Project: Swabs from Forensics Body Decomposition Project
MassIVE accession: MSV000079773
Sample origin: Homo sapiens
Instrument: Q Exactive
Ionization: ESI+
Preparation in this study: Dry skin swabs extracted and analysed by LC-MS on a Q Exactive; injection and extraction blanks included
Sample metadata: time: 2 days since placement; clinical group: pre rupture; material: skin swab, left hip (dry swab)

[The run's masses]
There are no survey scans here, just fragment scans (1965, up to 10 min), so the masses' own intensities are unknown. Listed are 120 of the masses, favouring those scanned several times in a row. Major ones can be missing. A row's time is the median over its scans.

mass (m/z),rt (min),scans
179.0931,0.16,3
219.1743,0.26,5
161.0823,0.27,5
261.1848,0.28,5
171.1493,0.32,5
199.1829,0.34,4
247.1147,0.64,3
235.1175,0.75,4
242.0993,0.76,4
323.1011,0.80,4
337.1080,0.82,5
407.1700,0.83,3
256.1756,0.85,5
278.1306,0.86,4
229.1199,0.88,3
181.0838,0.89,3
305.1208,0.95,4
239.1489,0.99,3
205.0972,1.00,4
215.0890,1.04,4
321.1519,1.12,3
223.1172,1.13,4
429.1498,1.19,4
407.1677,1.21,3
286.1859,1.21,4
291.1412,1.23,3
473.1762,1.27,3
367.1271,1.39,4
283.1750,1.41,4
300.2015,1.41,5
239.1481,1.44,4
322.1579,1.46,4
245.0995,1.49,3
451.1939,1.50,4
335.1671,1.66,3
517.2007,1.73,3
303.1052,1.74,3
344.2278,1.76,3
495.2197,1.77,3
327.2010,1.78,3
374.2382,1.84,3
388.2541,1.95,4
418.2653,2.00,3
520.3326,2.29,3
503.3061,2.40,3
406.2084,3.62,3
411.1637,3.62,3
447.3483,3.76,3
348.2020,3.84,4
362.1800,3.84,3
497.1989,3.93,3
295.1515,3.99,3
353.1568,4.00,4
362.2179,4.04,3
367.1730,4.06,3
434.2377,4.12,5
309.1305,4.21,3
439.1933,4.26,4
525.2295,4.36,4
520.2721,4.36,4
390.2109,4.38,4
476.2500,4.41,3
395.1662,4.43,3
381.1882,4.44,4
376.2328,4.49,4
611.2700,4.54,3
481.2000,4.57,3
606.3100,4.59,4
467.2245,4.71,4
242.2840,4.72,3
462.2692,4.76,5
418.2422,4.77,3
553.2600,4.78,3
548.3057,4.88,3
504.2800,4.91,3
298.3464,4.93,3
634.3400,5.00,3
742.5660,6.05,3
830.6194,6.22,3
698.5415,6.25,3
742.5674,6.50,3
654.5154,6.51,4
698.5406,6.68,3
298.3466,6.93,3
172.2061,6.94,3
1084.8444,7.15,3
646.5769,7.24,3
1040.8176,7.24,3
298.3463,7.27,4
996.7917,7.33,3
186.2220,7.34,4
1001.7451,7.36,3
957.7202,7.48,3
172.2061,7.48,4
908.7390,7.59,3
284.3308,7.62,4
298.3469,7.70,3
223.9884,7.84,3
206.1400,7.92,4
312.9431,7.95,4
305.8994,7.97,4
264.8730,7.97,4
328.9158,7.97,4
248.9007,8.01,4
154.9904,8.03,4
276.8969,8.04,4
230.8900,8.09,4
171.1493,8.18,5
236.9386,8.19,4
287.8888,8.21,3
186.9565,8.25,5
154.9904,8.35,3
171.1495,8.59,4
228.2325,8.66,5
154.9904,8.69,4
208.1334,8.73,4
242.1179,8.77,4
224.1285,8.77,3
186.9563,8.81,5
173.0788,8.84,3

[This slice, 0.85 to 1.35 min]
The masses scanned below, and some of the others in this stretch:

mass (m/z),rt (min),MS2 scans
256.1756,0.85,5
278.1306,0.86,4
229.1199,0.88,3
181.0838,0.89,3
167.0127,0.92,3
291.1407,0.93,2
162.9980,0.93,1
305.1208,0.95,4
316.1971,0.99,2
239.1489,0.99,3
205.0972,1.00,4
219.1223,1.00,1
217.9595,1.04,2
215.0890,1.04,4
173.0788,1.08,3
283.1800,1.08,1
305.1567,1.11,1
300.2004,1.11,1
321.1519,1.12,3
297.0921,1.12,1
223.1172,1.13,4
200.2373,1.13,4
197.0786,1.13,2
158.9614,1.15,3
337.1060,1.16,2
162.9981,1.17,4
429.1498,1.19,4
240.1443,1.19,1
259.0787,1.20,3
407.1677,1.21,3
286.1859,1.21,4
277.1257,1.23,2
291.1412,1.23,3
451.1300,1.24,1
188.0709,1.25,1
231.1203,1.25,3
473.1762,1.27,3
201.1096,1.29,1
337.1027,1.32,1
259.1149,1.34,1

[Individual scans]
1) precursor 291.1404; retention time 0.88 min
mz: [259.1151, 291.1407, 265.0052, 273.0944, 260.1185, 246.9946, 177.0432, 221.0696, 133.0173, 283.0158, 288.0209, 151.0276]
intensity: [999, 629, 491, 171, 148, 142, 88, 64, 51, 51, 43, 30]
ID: Reads as calcium adduct ion (CaC11H27N2O2S+). (p = 0.54)

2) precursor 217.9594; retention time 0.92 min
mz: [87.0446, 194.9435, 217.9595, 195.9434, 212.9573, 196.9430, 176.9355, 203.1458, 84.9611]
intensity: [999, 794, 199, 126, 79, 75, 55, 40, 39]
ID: Reads as inorganic or metal-containing ion. This scan alone may not settle the call. (p = 0.78)

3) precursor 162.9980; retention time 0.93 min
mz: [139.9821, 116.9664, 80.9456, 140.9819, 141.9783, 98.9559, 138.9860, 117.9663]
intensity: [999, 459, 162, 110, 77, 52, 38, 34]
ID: Reads as inorganic or metal-containing ion. (p = 0.80)

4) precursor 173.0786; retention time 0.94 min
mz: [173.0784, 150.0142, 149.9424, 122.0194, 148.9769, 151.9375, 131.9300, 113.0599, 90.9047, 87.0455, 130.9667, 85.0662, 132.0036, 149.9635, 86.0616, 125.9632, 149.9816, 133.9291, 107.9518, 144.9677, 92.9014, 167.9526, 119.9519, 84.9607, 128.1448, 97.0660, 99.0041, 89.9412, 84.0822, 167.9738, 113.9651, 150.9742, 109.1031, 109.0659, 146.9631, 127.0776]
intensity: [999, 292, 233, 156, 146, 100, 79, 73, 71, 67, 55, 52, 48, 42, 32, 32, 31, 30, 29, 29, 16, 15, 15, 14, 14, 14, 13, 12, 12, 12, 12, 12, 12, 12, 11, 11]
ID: Best ion formula, uncertain: C6H14NaO4+. The call may need more than this one scan.

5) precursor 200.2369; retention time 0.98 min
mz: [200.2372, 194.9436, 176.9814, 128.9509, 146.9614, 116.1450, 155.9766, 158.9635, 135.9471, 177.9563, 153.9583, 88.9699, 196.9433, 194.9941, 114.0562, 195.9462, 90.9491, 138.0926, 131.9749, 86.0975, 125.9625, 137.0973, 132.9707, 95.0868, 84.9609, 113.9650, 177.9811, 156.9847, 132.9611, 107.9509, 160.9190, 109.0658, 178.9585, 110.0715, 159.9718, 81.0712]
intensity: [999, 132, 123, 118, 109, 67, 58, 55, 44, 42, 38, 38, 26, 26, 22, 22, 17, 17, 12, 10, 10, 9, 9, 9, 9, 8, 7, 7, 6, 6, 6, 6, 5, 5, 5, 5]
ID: Reads as inorganic or metal-containing ion. (p = 0.80)

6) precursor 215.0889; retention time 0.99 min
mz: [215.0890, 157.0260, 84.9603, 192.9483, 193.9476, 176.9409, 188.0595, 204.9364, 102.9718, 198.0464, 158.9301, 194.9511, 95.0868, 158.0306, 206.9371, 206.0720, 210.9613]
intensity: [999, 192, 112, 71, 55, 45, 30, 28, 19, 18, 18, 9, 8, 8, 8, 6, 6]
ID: Best ion formula, uncertain: C8H16NaO5+. This ion alone may not settle the call.

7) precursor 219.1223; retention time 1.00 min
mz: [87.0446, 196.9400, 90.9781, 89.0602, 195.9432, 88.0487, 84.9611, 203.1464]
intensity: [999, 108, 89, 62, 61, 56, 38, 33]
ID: Best ion formula, uncertain: C10H19O5+. (p = 0.56).
Peak assignments: 87.0446: C4H7O2+ (loss of C6H12O3); 89.0602: C4H9O2+ (loss of C6H10O3)

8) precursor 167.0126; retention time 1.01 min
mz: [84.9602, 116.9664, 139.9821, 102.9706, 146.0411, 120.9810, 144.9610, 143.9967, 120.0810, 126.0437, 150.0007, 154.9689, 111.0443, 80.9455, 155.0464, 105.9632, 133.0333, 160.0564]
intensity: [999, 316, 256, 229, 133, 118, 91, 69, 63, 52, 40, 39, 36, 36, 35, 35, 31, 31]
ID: Reads as inorganic or metal-containing ion. (p = 0.80)

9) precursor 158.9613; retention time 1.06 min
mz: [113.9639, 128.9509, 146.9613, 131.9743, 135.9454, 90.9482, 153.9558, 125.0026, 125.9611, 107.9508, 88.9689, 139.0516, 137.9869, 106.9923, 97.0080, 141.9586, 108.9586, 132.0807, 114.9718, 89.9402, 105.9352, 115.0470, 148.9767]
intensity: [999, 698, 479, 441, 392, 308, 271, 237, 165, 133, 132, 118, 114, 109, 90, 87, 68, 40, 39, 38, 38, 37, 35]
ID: Reads as salt cluster ion. (p = 0.80)

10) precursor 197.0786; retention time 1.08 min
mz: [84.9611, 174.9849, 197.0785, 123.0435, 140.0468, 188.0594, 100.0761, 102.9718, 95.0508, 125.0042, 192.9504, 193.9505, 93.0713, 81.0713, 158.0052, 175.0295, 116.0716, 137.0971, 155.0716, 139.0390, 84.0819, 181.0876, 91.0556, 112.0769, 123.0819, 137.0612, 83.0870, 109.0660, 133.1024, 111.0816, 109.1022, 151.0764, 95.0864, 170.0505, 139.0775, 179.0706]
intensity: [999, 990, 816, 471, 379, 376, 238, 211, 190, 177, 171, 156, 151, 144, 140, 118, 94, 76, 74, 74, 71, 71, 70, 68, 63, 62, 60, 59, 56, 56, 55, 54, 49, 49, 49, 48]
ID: Best ion formula, uncertain: C8H14NaO4+. This scan alone may not settle the call. Some main peaks are unassigned, so the spectrum may be mixed.

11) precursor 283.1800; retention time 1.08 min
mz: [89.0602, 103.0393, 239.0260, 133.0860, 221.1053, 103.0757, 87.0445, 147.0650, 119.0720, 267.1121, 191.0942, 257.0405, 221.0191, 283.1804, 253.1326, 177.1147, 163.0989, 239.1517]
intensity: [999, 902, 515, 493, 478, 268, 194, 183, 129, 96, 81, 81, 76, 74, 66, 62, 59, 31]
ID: Small ions: 103.0757 C5H11O2+, 89.0602 C4H9O2+. Commonly read as 89.0602 (polyethylene glycol unit), though other structures fit.

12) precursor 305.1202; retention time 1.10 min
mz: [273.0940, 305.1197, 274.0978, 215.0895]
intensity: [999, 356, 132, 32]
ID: Likely formula C11H22O8 ([M+Na]+, ion C11H22NaO8+). (p = 0.85).
Peak assignments: 273.0940: C10H18NaO7+ (loss of CH4O); 305.1197: C11H22NaO8+ (precursor)

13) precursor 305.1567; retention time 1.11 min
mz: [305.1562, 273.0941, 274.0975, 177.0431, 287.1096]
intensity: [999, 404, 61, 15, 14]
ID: Best ion formula, uncertain: C12H26NaO7+.

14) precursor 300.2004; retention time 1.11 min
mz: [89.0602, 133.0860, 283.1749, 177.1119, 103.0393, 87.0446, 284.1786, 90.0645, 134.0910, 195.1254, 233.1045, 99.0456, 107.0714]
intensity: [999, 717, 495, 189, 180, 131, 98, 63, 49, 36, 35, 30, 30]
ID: Hexaethylene glycol, OCCOCCOCCOCCOCCOCCO; C12H26O7, [M+NH4]+. No standard was run. (p = 0.92).
Chance of each structure for C12H26O7 [M+NH4]+: Hexaethylene glycol, OCCOCCOCCOCCOCCOCCO 0.92; not listed 0.08
Peak assignments: 87.0446: C4H7O2+; 89.0602: C4H9O2+ (*CCOCCO); 103.0393: C4H7O3+; 283.1749: C12H27O7+ (loss of NH3)

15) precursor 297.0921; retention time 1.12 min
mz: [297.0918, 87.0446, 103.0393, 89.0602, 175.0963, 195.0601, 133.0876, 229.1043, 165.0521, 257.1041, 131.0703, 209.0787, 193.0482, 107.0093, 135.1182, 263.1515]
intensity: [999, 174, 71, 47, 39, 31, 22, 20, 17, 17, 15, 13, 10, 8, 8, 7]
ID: Small ions: 103.0393 C4H7O3+, 89.0602 C4H9O2+, 87.0446 C4H7O2+. Commonly read as 89.0602 (polyethylene glycol unit), though other structures fit. Formula candidates: C9H17N2O9+ 0.30.

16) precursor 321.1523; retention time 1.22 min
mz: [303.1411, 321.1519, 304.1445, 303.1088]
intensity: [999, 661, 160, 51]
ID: Precursor loses H2O to 303.1411. Formula candidates: C18H25O3S+ 0.65. If right, neutral C18H24O3S, [M+H]+.

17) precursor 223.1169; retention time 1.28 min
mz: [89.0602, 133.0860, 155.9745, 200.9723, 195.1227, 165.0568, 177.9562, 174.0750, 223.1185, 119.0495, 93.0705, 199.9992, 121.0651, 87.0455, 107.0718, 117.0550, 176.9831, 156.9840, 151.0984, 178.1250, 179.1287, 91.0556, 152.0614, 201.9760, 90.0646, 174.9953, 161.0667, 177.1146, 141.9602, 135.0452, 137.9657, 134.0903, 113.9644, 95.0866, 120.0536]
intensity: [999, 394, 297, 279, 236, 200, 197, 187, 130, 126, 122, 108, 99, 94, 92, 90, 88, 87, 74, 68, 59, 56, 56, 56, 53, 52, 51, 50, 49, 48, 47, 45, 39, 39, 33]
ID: Likely formula C9H18O6 ([M+H]+, ion C9H19O6+). (p = 0.77).
Chance of each structure for C9H18O6 [M+H]+: 2-[2-[2-(2-hydroxyethoxy)ethoxy]ethoxy]ethyl formate, O=COCCOCCOCCOCCO 0.44; not listed 0.56
Peak assignments: 89.0602: C4H9O2+ (loss of C5H10O4); 93.0705: C7H9+; 117.0550: C5H9O3+ (loss of C4H10O3); 119.0495: C8H7O+; 121.0651: C8H9O+; 135.0452: C8H7O2+; 179.1287: C8H19O4+ (loss of CO2); 195.1227: C8H19O5+ (loss of CO); 223.1185: C9H19O6+ (precursor)

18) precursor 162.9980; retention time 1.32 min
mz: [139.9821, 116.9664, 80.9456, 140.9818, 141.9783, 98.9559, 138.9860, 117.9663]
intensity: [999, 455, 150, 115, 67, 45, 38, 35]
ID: Reads as inorganic or metal-containing ion. (p = 0.80)

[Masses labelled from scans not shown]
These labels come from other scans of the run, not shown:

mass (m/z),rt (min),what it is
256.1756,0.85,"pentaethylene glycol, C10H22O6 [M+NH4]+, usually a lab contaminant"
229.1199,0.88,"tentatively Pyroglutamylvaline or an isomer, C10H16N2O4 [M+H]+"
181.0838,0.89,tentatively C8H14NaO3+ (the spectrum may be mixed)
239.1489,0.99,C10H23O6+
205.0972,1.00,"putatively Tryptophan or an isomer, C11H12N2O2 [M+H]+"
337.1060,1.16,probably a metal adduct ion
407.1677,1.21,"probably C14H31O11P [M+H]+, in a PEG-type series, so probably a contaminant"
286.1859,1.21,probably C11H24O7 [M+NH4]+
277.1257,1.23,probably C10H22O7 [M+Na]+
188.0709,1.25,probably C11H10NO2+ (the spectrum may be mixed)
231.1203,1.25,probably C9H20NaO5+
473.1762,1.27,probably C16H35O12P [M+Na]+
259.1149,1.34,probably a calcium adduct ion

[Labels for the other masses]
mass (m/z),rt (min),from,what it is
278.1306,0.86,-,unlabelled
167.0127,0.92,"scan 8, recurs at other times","probably an inorganic or metal-containing ion (perhaps background, or a peak's tail)"
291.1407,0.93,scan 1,probably a calcium adduct ion
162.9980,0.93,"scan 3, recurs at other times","probably an inorganic or metal-containing ion (perhaps background, or a peak's tail)"
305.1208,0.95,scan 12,probably C11H22O8 [M+Na]+
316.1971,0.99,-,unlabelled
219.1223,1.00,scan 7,tentatively C10H19O5+
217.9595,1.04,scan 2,probably an inorganic or metal-containing ion
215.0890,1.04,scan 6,tentatively C8H16NaO5+
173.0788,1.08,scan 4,tentatively C6H14NaO4+
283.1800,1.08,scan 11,unlabelled
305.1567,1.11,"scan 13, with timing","probably [M+Na]+ of the molecule that gives 300.2004 (Hexaethylene glycol), usually a lab contaminant"
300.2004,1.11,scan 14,"Hexaethylene glycol, C12H26O7 [M+NH4]+, usually a lab contaminant"
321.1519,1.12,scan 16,unlabelled
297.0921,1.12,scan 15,unlabelled
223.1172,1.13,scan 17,probably C9H18O6 [M+H]+
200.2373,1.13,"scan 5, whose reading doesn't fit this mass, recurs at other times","unlabelled (perhaps background, or a peak's tail)"
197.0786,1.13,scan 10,tentatively C8H14NaO4+ (the spectrum may be mixed)
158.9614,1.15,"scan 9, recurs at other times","probably a salt cluster ion (perhaps background, or a peak's tail)"
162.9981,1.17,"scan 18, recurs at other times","probably an inorganic or metal-containing ion (perhaps background, or a peak's tail)"
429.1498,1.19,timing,"probably [M+Na]+ of the molecule that gives 407.1677 (C14H31O11P), in a PEG-type series, so probably a contaminant"
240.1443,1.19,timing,probably [M+NH4]+ of the molecule that gives 223.1172 (C9H18O6)
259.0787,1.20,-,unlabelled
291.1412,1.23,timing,probably [M+Na]+ of the molecule that gives 286.1859 (C11H24O7)
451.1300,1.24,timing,"probably [M+2Na-H]+ of the molecule that gives 407.1677 (C14H31O11P), in a PEG-type series, so probably a contaminant"
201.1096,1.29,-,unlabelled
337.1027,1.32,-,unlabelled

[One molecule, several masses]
- At 1.11 min, 2 masses probably come from one molecule, Hexaethylene glycol (C12H26O7), usually a lab contaminant: 300.2004 [M+NH4]+ and 305.1567 [M+Na]+.
- At 1.13 min, 2 masses probably come from one molecule, C9H18O6: 223.1172 [M+H]+ and 240.1443 [M+NH4]+.
- At 1.21 min, 3 masses probably come from one molecule, C14H31O11P, in a PEG-type series, so probably a contaminant: 407.1677 [M+H]+, 429.1498 [M+Na]+ and 451.1300 [M+2Na-H]+.
- At 1.21 min, 2 masses probably come from one molecule, C11H24O7: 286.1859 [M+NH4]+ and 291.1412 [M+Na]+.